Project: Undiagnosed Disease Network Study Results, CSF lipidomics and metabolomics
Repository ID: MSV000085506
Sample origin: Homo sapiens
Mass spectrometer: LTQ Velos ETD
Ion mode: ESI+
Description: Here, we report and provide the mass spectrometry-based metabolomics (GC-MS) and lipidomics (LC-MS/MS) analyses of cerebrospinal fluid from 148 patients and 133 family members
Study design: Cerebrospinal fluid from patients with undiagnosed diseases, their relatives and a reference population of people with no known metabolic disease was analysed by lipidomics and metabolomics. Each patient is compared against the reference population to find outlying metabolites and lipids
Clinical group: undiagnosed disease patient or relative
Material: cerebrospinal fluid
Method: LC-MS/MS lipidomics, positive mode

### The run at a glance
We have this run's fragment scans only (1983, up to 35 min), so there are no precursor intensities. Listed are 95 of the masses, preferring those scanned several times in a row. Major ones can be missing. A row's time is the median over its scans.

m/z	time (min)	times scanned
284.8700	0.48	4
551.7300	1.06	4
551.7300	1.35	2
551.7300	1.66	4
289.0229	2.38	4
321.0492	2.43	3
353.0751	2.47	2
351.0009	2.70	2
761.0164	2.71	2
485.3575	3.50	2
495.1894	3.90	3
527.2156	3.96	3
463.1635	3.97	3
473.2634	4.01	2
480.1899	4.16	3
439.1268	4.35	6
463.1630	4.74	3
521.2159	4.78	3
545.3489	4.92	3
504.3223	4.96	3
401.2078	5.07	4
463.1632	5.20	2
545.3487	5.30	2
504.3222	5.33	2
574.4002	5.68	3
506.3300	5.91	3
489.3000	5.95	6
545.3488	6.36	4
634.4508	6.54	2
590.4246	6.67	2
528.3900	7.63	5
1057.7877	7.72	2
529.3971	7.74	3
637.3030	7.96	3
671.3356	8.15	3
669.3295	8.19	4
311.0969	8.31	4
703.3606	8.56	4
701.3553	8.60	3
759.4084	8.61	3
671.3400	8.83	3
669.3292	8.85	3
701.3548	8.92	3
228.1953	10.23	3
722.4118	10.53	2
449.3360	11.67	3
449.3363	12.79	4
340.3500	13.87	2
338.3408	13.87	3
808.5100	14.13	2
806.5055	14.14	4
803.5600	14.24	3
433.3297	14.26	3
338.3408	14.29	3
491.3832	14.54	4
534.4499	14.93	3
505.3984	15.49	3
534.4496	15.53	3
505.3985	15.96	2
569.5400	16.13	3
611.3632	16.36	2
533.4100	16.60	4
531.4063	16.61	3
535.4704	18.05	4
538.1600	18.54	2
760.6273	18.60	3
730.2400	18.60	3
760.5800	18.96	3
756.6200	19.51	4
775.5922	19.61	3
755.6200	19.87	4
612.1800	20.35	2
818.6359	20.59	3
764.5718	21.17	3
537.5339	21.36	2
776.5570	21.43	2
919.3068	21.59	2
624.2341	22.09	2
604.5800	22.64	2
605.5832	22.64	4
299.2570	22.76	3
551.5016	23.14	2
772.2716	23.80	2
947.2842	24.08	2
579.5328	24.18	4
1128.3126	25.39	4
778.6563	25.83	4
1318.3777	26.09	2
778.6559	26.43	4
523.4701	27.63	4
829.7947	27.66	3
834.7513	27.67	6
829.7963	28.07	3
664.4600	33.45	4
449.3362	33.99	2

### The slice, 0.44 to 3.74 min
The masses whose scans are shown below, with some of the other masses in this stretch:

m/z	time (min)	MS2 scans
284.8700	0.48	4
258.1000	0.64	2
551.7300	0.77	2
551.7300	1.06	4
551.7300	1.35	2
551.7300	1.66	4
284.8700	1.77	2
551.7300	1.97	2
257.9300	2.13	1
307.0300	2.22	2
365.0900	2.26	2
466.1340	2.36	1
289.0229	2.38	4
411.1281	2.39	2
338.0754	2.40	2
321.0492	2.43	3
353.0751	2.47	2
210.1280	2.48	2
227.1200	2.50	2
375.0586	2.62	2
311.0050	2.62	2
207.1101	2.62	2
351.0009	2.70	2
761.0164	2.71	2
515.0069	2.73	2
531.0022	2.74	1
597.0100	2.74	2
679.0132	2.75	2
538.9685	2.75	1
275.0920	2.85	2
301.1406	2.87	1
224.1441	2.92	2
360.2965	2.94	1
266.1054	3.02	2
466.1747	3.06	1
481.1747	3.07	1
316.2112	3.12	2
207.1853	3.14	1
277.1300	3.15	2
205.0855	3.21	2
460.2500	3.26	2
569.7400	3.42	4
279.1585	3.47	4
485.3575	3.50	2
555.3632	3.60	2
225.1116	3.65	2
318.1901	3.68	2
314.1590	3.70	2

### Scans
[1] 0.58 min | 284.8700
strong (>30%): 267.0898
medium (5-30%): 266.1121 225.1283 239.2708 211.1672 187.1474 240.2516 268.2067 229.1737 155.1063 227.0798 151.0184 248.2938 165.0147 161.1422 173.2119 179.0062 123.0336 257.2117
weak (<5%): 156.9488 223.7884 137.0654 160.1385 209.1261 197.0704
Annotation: Likely inorganic or metal-containing ion. This scan alone may not settle the call.

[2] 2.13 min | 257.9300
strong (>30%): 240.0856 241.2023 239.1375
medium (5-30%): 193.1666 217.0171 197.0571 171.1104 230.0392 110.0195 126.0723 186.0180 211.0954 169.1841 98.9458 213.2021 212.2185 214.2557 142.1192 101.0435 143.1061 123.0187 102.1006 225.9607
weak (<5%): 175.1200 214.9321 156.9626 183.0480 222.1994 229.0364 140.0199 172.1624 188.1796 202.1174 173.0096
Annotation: Unassigned.

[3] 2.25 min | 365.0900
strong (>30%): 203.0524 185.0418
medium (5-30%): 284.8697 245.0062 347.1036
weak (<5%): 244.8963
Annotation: Formula candidates: C15H17N4O5S+ 0.31.

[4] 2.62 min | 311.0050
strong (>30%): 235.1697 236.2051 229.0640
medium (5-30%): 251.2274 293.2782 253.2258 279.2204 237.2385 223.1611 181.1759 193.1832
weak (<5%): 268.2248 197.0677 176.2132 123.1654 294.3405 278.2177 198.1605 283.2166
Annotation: Best ion formula, uncertain: C7H14NaO8P2+. This ion alone may not settle the call. Some main peaks are unassigned, so the spectrum may be mixed.

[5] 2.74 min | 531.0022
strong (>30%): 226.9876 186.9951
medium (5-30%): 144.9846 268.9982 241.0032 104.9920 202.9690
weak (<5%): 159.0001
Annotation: Likely inorganic or metal-containing ion. This scan alone may not settle the call.

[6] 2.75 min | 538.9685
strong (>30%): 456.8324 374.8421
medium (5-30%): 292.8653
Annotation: Likely inorganic or metal-containing ion.

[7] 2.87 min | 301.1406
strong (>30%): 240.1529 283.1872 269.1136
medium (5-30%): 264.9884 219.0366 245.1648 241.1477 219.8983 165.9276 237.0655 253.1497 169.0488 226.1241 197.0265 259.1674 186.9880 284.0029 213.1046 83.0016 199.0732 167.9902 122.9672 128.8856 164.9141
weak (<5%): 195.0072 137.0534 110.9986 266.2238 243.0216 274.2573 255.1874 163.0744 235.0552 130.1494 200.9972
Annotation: Best ion formula, uncertain: C16H22NaO4+. This scan alone may not settle the call.

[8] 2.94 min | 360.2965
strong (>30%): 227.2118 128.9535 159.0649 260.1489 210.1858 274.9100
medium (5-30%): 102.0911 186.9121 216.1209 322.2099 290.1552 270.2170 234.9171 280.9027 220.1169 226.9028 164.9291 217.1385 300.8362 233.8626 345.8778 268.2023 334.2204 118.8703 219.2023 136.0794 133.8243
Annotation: Low-mass fragments fit 159.0649 C7H11O4+, 102.0911 C5H12NO+.

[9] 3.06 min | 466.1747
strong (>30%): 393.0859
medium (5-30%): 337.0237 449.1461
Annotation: Formula candidates: C28H24N3O4+ 0.81.

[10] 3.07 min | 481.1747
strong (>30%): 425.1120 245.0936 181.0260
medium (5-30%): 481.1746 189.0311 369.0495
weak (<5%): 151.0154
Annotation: Mass differences fit C4H8 to 425.1120. Formula candidates: C20H35O9P2+ 0.12.

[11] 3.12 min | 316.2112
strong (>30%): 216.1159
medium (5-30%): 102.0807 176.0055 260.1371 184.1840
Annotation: Ion formula C16H30NO5+; adduct and structure open. This scan alone may not settle the call.

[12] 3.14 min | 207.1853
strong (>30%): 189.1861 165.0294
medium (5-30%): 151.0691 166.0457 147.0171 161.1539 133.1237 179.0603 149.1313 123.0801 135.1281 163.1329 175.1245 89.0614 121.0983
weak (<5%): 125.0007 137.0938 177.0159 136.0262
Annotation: Unassigned.

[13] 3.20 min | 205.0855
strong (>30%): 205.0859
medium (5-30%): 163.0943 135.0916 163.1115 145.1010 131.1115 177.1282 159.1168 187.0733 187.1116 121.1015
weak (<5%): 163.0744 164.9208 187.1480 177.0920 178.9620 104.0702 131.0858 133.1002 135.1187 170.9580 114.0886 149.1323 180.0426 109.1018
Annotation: Best ion formula, uncertain: C12H13O3+. This scan alone may not settle the call.

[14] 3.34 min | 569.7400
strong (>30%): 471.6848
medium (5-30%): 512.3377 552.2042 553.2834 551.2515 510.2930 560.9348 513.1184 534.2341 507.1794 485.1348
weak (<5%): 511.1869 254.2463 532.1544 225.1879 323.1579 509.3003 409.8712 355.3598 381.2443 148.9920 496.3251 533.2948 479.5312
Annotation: Likely inorganic or metal-containing ion. This scan alone may not settle the call.

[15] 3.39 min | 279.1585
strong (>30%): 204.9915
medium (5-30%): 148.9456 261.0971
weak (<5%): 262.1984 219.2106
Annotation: Ion formula C16H23O4+; adduct and structure open. This scan alone may not settle the call. Some main peaks are unassigned, so the spectrum may be mixed.

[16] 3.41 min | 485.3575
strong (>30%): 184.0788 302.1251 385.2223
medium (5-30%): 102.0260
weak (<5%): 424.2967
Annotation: Ion formula C26H49N2O6+; adduct and structure open. This scan alone may not settle the call. Some main peaks are unassigned, so the spectrum may be mixed.

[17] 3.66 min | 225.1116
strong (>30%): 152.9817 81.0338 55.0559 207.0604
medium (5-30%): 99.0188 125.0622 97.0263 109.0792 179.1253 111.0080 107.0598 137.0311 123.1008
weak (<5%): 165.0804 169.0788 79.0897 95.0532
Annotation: Low-mass fragments fit 111.0080 C5H3O3+, 107.0598 C6H7N2+, 81.0338 C5H5O+.

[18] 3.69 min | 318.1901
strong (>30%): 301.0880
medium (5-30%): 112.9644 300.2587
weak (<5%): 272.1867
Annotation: Best ion formula, uncertain: C15H28NO6+. This scan alone may not settle the call. Some main peaks are unassigned, so the spectrum may be mixed.

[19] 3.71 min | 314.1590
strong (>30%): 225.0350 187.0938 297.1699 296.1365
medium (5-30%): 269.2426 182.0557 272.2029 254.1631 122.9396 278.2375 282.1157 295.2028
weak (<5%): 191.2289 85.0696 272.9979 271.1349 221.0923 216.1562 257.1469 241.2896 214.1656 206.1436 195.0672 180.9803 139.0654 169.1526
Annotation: Best ion formula, uncertain: C15H24NO6+. This scan alone may not settle the call. Some main peaks are unassigned, so the spectrum may be mixed.

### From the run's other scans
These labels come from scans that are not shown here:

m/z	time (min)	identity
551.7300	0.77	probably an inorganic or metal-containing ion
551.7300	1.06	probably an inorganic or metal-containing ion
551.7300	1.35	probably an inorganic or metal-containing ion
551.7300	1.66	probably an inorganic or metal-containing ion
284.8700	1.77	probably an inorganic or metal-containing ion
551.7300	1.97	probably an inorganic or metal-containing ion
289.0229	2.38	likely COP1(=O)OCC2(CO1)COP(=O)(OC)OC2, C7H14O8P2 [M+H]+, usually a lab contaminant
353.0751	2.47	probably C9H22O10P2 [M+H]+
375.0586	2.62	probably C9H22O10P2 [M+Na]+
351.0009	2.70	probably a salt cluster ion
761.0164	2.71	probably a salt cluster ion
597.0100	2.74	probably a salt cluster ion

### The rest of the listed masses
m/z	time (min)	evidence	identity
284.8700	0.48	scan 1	probably an inorganic or metal-containing ion
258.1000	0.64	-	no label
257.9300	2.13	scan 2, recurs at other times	no label (perhaps background, or a peak's tail)
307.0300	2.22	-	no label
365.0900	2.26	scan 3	no label
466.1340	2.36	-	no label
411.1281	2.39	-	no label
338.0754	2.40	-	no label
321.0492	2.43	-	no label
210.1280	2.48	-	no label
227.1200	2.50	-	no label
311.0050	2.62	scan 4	tentatively C7H14NaO8P2+ (the spectrum may be mixed)
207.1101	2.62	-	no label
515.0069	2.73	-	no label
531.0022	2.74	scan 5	probably an inorganic or metal-containing ion
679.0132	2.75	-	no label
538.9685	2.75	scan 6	probably an inorganic or metal-containing ion
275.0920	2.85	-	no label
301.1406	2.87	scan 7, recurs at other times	tentatively C16H22NaO4+ (perhaps background, or a peak's tail)
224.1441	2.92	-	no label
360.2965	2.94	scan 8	no label
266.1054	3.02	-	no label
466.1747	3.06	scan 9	no label
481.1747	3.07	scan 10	no label
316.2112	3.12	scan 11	probably C16H30NO5+
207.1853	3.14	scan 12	no label
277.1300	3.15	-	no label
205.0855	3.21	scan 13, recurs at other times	tentatively C12H13O3+ (perhaps background, or a peak's tail)
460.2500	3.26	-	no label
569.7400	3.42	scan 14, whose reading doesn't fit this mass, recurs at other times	no label (perhaps background, or a peak's tail)
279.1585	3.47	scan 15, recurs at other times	probably C16H23O4+ (the spectrum may be mixed) (perhaps background, or a peak's tail)
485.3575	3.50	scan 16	probably C26H49N2O6+ (the spectrum may be mixed)
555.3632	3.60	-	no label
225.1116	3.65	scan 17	no label
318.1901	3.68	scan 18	tentatively C15H28NO6+ (the spectrum may be mixed)
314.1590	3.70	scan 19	tentatively C15H24NO6+ (the spectrum may be mixed)